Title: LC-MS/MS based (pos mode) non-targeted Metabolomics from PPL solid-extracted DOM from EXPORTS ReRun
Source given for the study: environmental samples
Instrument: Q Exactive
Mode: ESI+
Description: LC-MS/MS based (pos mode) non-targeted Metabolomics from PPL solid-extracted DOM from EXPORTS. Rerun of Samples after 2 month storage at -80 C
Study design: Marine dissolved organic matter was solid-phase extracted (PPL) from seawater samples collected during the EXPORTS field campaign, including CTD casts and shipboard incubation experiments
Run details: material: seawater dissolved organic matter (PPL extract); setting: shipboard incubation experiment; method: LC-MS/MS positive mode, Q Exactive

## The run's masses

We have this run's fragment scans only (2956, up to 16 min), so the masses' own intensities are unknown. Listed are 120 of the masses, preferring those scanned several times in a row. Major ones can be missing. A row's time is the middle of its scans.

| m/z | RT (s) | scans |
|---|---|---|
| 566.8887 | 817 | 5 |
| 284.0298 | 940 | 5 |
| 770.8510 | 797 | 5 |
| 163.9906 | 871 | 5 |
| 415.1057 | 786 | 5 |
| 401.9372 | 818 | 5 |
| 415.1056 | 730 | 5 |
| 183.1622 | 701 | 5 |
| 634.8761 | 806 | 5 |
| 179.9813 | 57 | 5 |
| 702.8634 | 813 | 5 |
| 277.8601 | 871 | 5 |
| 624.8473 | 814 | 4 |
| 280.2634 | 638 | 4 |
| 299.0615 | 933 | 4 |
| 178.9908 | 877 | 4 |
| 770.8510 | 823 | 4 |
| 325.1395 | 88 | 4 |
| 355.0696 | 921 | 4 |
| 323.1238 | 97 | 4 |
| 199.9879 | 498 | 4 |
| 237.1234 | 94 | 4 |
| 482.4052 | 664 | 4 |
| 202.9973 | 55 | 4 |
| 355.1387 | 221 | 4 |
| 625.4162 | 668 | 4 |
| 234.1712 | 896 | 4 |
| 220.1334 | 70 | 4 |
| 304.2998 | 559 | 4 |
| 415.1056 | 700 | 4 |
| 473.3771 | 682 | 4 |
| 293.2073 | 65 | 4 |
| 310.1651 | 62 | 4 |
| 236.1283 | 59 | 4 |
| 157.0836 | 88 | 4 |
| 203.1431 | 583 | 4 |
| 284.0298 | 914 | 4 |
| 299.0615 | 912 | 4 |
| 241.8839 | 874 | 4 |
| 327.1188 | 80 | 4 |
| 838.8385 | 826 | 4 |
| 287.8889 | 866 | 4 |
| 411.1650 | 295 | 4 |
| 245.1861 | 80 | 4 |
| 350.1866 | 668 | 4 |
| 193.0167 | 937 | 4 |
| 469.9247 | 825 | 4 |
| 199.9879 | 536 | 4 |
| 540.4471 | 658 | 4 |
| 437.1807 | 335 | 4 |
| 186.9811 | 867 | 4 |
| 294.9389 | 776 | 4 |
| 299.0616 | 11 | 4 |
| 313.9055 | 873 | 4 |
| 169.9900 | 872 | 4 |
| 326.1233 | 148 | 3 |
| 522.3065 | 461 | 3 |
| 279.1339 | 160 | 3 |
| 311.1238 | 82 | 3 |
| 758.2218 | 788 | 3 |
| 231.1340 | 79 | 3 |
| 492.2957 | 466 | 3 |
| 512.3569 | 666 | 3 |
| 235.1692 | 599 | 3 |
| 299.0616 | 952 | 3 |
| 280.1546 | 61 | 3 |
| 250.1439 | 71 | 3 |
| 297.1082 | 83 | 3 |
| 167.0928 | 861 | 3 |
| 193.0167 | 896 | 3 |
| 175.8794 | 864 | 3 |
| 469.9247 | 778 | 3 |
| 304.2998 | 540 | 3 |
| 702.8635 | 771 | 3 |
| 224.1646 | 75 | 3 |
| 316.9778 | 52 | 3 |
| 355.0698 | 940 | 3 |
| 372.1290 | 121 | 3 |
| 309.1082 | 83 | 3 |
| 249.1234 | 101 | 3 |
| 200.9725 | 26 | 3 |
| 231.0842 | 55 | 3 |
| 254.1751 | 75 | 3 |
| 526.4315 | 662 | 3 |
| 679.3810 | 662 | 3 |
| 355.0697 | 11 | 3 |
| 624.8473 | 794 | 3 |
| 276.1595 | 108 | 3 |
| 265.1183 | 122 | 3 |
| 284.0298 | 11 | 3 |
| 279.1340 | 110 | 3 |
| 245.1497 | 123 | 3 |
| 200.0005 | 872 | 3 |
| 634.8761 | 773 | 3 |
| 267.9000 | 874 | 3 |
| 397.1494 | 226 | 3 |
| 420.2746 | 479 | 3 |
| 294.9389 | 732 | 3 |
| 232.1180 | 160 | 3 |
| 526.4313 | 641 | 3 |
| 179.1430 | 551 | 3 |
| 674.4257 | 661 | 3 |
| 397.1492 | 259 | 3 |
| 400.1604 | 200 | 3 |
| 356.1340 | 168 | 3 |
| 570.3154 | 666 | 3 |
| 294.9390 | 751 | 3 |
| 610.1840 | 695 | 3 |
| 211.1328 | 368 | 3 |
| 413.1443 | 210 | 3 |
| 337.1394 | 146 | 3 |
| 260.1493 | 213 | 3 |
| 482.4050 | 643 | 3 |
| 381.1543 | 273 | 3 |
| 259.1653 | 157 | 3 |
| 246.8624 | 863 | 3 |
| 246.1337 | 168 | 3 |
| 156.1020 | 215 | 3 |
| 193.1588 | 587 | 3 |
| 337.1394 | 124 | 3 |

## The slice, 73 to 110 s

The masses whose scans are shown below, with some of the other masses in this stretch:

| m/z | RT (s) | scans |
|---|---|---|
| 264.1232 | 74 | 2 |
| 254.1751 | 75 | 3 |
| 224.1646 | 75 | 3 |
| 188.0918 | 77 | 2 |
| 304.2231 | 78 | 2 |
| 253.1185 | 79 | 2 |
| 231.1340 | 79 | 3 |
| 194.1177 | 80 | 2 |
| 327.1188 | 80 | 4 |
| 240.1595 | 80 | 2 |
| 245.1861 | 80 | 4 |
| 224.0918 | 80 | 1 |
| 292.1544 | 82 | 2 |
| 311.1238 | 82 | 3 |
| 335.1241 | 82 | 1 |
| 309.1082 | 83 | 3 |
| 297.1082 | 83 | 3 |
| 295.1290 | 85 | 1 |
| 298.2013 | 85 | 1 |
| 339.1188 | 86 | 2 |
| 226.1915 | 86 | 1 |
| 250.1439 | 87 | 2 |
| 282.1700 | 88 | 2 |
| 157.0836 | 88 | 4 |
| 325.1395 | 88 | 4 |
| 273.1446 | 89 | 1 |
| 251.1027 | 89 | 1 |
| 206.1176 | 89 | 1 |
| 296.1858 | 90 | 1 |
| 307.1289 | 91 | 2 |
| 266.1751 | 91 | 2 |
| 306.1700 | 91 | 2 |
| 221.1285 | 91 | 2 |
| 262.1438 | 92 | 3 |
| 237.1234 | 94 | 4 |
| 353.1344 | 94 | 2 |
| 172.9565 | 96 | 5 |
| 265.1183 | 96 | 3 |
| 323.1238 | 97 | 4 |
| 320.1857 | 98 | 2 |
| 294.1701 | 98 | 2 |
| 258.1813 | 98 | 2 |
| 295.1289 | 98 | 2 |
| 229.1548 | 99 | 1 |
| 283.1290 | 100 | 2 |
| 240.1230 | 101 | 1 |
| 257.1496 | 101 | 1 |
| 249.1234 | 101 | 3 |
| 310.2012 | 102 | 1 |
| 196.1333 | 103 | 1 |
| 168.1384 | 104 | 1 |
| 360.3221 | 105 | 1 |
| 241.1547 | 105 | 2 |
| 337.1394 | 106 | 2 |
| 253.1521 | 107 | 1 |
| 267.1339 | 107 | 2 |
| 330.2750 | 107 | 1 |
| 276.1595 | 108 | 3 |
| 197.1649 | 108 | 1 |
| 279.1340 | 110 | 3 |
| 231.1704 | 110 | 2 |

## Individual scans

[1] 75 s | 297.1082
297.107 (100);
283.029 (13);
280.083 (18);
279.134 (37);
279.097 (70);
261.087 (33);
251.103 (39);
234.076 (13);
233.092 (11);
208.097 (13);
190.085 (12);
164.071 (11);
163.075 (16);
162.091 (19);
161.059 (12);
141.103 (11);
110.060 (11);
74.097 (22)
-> C13H17N2O6+; most likely C13H16N2O6 as [M+H]+. No structure assigned. (p = 0.76).
Assigned peaks: 297.107 C13H17N2O6+ precursor; 280.083 C13H14NO6+ (loss of NH3); 251.103 C12H15N2O4+ (loss of CH2O2); 234.076 C12H12NO4+ (loss of CH5NO2); 233.092 C12H13N2O3+ (loss of CH2O2 + H2O); 208.097 C11H14NO3+ (loss of C2H3NO3); 164.071 C9H10NO2+; 162.091 C10H12NO+; 141.103 C7H13N2O+; 110.060 C6H8NO+; 74.097 C4H12N+
Chance of each structure for C13H16N2O6 [M+H]+: 0.13 O=C(O)CCCN=CC=C1C=C(C(=O)O)NC(C(=O)O)C1; 0.04 O=C(O)CCC(N=CC=C1C=C(C(=O)O)NCC1)C(=O)O; 0.04 Cc1ncc(CO)c(C=NC(CCC(=O)O)C(=O)O)c1O; 0.79 none of these

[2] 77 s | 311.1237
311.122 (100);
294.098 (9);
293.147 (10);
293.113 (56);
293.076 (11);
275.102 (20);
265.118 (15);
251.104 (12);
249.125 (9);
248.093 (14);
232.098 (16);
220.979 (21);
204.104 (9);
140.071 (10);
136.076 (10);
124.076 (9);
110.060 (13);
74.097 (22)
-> Precursor loses NH3 to 294.098, H2O to 293.113, C2H4O2 to 251.104. Small ions: 140.071 C7H10NO2+, 136.076 C8H10NO+, 124.076 C7H10NO+, 110.060 C6H8NO+, 74.097 C4H12N+. No confident formula. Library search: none.

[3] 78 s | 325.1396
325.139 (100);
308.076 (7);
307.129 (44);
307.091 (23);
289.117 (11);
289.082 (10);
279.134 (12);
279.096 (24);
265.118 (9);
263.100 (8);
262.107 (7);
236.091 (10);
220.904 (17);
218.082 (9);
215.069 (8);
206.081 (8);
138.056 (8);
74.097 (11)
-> Tentative composition C15H21N2O6+.

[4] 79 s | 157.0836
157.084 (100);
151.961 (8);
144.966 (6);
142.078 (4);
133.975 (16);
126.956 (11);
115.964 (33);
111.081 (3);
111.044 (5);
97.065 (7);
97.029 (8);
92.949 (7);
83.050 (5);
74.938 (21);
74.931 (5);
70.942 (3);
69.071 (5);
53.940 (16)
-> Small ions: 111.044 C6H7O2+, 97.029 C5H5O2+, 83.050 C5H7O+. No confident formula. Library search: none.

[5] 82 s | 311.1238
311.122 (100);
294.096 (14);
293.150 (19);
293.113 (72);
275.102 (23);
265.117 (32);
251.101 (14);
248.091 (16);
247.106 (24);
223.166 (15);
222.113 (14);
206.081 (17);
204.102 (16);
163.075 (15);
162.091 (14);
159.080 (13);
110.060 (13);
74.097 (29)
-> Small ions: 110.060 C6H8NO+, 74.097 C4H12N+. No confident formula. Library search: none.

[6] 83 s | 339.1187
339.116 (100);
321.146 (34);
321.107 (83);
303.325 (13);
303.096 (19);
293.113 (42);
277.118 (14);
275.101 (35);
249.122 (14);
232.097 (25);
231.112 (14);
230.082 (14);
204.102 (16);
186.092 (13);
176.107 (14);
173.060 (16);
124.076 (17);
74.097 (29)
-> Tentative composition C15H19N2O7+. (p = 0.54).
Assigned peaks: 339.116 C15H19N2O7+ precursor; 293.113 C14H17N2O5+ (loss of CH2O2); 275.101 C11H17NO7+•; 232.097 C13H14NO3+; 230.082 C13H12NO3+; 204.102 C12H14NO2+; 186.092 C12H12NO+; 176.107 C11H14NO+; 173.060 C11H9O2+; 124.076 C7H10NO+; 74.097 C4H12N+
Chance of each structure for C15H18N2O7 [M+H]+: 0.18 COc1cc(N2C(=O)NC(CCC(=O)O)C2=O)cc(OC)c1OC; 0.82 none of these

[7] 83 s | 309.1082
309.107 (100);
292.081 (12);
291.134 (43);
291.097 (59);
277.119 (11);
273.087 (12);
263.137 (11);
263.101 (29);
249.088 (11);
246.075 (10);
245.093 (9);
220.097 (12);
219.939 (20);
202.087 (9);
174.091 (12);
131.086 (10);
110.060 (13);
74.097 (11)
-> C14H17N2O6+; most likely C14H16N2O6 as [M+H]+. No structure assigned.

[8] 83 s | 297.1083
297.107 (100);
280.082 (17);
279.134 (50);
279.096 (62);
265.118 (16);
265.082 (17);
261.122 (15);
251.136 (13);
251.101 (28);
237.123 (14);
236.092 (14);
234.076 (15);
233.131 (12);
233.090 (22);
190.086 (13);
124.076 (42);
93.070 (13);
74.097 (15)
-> C13H17N2O6+; most likely C13H16N2O6 as [M+H]+. No structure assigned. (p = 0.80).
Assigned peaks: 297.107 C13H17N2O6+ precursor; 280.082 C13H14NO6+ (loss of NH3); 265.082 C12H13N2O5+ (loss of CH4O); 236.092 C12H14NO4+ (loss of CH3NO2); 190.086 C11H12NO2+; 124.076 C7H10NO+; 93.070 C7H9+; 74.097 C4H12N+

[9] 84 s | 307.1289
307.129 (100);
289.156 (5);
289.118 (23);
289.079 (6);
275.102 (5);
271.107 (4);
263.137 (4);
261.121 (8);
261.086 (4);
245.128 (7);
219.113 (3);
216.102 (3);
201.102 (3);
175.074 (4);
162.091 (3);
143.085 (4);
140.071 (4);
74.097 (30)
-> Tentative composition C15H19N2O5+.

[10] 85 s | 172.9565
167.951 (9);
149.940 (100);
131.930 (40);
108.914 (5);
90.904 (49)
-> Likely inorganic or metal-containing ion. (p = 0.80)

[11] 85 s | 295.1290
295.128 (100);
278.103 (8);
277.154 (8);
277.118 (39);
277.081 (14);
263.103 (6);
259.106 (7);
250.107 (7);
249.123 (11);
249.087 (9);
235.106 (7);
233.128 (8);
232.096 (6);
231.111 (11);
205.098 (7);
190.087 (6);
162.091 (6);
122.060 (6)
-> Ion formula C14H19N2O5+; adduct and structure open.

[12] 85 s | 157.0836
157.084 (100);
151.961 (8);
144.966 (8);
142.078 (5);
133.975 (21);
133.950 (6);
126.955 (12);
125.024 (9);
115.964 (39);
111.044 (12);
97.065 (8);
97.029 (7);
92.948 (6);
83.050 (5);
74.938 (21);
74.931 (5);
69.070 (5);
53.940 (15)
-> Small ions: 111.044 C6H7O2+, 97.029 C5H5O2+, 83.050 C5H7O+. No confident formula. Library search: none.

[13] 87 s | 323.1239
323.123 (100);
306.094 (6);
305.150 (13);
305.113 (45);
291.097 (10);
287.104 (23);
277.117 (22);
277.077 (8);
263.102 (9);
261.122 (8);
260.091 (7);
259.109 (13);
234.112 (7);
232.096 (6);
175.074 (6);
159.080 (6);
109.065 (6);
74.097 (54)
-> Precursor loses 2 H2O to 287.104, CH2O2 + H2O to 259.109. Small ions: 109.065 C7H9O+, 74.097 C4H12N+. No confident formula. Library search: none.

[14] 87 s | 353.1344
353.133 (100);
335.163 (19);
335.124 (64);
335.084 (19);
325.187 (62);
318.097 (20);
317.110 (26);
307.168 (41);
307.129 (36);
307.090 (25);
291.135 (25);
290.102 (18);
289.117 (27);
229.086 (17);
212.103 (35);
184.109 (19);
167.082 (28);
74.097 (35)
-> Tentative composition C16H21N2O7+. (p = 0.54).
Assigned peaks: 353.133 C16H21N2O7+ precursor; 335.124 C16H19N2O6+ (loss of H2O); 307.129 C15H19N2O5+ (loss of CH2O2); 291.135 C15H19N2O4+ (loss of CH2O3); 289.117 C12H19NO7+•; 229.086 C14H13O3+; 167.082 C8H11N2O2+; 74.097 C4H12N+

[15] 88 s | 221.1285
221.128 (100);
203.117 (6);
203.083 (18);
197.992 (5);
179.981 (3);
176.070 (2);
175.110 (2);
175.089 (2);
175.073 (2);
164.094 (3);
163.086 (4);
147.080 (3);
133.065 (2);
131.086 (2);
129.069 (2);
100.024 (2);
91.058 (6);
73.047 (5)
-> Tentative composition C12H17N2O2+.

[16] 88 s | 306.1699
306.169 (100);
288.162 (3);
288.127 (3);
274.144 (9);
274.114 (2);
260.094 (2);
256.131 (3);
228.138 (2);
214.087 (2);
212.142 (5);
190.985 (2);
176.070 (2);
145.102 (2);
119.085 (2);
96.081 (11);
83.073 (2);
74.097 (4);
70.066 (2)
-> Tentative composition C17H24NO4+. This scan alone may not settle the call. (p = 0.85).
Assigned peaks: 306.169 C17H24NO4+ precursor; 274.144 C16H20NO3+ (loss of CH4O); 176.070 C10H10NO2+; 145.102 C11H13+; 119.085 C9H11+; 96.081 C6H10N+; 74.097 C4H12N+; 70.066 C4H8N+

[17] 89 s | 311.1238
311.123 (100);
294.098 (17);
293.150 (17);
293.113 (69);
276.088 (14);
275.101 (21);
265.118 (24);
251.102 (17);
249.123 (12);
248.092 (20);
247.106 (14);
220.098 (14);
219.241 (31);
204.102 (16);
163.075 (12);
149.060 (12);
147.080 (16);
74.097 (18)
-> Tentative composition C14H19N2O6+. (p = 0.89).
Assigned peaks: 311.123 C14H19N2O6+ precursor; 294.098 C14H16NO6+ (loss of NH3); 293.113 C14H17N2O5+ (loss of H2O); 276.088 C14H14NO5+ (loss of H2O + NH3); 265.118 C13H17N2O4+ (loss of CH2O2); 248.092 C13H14NO4+ (loss of CH5NO2); 220.098 C12H14NO3+ (loss of C2H5NO3); 204.102 C12H14NO2+; 149.060 C9H9O2+; 147.080 C10H11O+; 74.097 C4H12N+

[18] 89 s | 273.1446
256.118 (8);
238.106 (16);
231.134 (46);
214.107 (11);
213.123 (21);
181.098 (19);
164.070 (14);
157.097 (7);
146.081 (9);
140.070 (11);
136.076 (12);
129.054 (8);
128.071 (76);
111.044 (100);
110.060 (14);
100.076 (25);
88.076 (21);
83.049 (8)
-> Ion formula C12H21N2O5+; adduct and structure open. (p = 0.99).
Assigned peaks: 256.118 C12H18NO5+ (loss of NH3); 231.134 C10H19N2O4+ (loss of C2H2O); 213.123 C10H17N2O3+ (loss of C2H4O2); 181.098 C9H13N2O2+ (loss of C3H8O3); 164.070 C9H10NO2+; 157.097 C7H13N2O2+; 146.081 C6H12NO3+; 140.070 C7H10NO2+; 136.076 C8H10NO+; 129.054 C6H9O3+; 128.071 C6H10NO2+; 111.044 C6H7O2+; 110.060 C6H8NO+; 100.076 C5H10NO+; 88.076 C4H10NO+; 83.049 C5H7O+

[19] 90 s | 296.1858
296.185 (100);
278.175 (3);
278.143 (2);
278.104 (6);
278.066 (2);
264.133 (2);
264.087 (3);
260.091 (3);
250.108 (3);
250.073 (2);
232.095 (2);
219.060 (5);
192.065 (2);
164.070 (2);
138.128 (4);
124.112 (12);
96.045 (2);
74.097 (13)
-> Ion formula C16H26NO4+; adduct and structure open. (p = 0.94).
Assigned peaks: 296.185 C16H26NO4+ precursor; 278.175 C16H24NO3+ (loss of H2O); 164.070 C9H10NO2+; 138.128 C9H16N+; 124.112 C8H14N+; 96.045 C5H6NO+; 74.097 C4H12N+

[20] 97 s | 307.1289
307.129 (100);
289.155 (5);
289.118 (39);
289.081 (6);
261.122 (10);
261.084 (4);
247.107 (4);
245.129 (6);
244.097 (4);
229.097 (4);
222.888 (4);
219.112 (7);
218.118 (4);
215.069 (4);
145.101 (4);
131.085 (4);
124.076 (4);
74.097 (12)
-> Ion formula C15H19N2O5+; adduct and structure open. (p = 0.99).
Assigned peaks: 307.129 C15H19N2O5+ precursor; 289.118 C15H17N2O4+ (loss of H2O); 245.129 C14H17N2O2+ (loss of CH2O3); 244.097 C14H14NO3+ (loss of CH5NO2); 229.097 C13H13N2O2+ (loss of C2H6O3); 219.112 C12H15N2O2+ (loss of C3H4O3); 218.118 C13H16NO2+ (loss of C2H3NO3); 145.101 C11H13+; 131.085 C10H11+; 124.076 C7H10NO+; 74.097 C4H12N+

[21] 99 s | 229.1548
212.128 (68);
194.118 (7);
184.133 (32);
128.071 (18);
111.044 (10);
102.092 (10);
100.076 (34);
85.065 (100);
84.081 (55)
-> Ion formula C11H21N2O3+; adduct and structure open. (p = 1.00).
Assigned peaks: 212.128 C11H18NO3+ (loss of NH3); 194.118 C11H16NO2+ (loss of H2O + NH3); 184.133 C10H18NO2+ (loss of CH3NO); 128.071 C6H10NO2+; 111.044 C6H7O2+; 102.092 C5H12NO+; 100.076 C5H10NO+; 85.065 C5H9O+; 84.081 C5H10N+

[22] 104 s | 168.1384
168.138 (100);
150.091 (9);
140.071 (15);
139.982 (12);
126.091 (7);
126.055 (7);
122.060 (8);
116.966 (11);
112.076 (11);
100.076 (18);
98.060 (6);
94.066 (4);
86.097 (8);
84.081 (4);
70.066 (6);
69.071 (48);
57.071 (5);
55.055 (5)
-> Ion formula C10H18NO+; adduct and structure open. (p = 1.00).
Assigned peaks: 168.138 C10H18NO+ precursor; 126.091 C7H12NO+ (loss of C3H6); 112.076 C6H10NO+ (loss of C4H8); 100.076 C5H10NO+ (loss of C5H8); 98.060 C5H8NO+ (loss of C5H10); 94.066 C6H8N+ (loss of C4H10O); 86.097 C5H12N+ (loss of C5H6O); 84.081 C5H10N+ (loss of C5H8O); 70.066 C4H8N+ (loss of C6H10O); 69.071 C5H9+ (loss of C5H9NO); 57.071 C4H9+; 55.055 C4H7+

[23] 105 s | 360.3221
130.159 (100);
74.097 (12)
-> Tentative composition C19H42N3O3+. (p = 0.64).
Assigned peaks: 130.159 C8H20N+; 74.097 C4H12N+

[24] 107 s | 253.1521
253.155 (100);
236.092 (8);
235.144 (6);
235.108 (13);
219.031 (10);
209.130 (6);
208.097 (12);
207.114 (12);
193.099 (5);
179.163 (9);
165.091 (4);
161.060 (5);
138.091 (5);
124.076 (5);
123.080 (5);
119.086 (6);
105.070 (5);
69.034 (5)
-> Small ions: 69.034 C4H5O+. No confident formula. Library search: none.

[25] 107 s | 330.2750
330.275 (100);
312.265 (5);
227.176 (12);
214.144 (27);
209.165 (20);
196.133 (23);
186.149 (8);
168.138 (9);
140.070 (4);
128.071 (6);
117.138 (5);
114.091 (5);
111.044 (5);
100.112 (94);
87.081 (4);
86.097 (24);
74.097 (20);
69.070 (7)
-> C17H36N3O3+; most likely C17H35N3O3 as [M+H]+. No structure assigned. (p = 0.86).
Assigned peaks: 330.275 C17H36N3O3+ precursor; 312.265 C17H34N3O2+ (loss of H2O); 227.176 C12H23N2O2+; 214.144 C11H20NO3+; 186.149 C10H20NO2+; 168.138 C10H18NO+; 140.070 C7H10NO2+; 128.071 C6H10NO2+; 117.138 C6H17N2+; 114.091 C6H12NO+; 111.044 C6H7O2+; 100.112 C6H14N+; 87.081 C5H11O+; 86.097 C5H12N+; 74.097 C4H12N+; 69.070 C5H9+

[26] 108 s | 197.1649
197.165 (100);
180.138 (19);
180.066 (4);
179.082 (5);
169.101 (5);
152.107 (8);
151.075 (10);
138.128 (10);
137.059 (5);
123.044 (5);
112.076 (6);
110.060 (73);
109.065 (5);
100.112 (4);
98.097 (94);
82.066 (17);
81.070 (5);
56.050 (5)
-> Ion formula C11H21N2O+; adduct and structure open. (p = 0.99).
Assigned peaks: 197.165 C11H21N2O+ precursor; 180.138 C11H18NO+ (loss of NH3); 152.107 C9H14NO+ (loss of C2H7N); 138.128 C9H16N+ (loss of C2H5NO); 112.076 C6H10NO+ (loss of C5H11N); 110.060 C6H8NO+ (loss of C5H13N); 109.065 C7H9O+ (loss of C4H12N2); 100.112 C6H14N+ (loss of C5H7NO); 98.097 C6H12N+ (loss of C5H9NO); 82.066 C5H8N+; 81.070 C6H9+; 56.050 C3H6N+

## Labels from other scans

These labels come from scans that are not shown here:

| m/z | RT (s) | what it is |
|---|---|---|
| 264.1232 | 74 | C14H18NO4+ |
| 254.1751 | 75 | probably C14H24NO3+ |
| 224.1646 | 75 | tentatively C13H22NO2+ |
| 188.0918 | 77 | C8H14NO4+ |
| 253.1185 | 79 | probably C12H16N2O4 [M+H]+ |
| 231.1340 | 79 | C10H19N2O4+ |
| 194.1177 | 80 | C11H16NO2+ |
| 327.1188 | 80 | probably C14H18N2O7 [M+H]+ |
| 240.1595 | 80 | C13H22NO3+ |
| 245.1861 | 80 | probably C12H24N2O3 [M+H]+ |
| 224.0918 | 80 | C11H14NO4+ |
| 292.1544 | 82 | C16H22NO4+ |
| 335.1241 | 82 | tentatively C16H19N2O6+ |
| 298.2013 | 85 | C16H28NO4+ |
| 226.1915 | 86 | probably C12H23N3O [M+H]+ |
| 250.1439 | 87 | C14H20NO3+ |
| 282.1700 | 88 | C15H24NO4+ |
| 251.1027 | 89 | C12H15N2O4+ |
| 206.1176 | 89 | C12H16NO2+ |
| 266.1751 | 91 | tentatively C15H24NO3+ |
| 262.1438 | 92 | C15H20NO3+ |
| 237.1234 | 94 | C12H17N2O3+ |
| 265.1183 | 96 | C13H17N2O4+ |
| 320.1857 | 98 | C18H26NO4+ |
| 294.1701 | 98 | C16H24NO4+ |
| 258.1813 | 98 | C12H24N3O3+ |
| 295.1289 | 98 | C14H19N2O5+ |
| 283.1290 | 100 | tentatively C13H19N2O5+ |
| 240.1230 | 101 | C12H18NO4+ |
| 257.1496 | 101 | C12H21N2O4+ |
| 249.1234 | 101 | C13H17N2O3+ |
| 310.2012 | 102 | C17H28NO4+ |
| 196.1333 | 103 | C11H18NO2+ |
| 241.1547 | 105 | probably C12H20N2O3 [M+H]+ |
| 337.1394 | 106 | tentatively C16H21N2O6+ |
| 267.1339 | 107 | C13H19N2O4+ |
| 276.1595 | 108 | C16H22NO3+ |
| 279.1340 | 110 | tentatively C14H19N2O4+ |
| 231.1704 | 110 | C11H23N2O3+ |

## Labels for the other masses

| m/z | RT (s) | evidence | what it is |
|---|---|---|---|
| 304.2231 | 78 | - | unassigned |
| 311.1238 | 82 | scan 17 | tentatively C14H19N2O6+ |
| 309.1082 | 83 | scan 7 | probably C14H16N2O6 [M+H]+ |
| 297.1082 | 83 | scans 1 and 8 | probably C13H16N2O6 [M+H]+ |
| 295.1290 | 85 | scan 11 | probably C14H19N2O5+ |
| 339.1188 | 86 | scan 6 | tentatively C15H19N2O7+ |
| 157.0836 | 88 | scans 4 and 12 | unassigned |
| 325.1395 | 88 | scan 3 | tentatively C15H21N2O6+ |
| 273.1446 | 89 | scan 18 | C12H21N2O5+ |
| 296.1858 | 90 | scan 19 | C16H26NO4+ |
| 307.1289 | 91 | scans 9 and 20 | tentatively C15H19N2O5+ |
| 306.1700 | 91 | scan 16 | tentatively C17H24NO4+ |
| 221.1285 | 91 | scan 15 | tentatively C12H17N2O2+ |
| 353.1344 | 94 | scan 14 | tentatively C16H21N2O7+ |
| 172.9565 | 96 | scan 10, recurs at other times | probably an inorganic or metal-containing ion (perhaps background, or a peak's tail) |
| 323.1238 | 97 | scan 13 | unassigned |
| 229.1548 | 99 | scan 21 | C11H21N2O3+ |
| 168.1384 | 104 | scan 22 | C10H18NO+ |
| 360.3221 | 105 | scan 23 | tentatively C19H42N3O3+ |
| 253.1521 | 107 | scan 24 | unassigned |
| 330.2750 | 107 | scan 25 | probably C17H35N3O3 [M+H]+ |
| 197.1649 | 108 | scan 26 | C11H21N2O+ |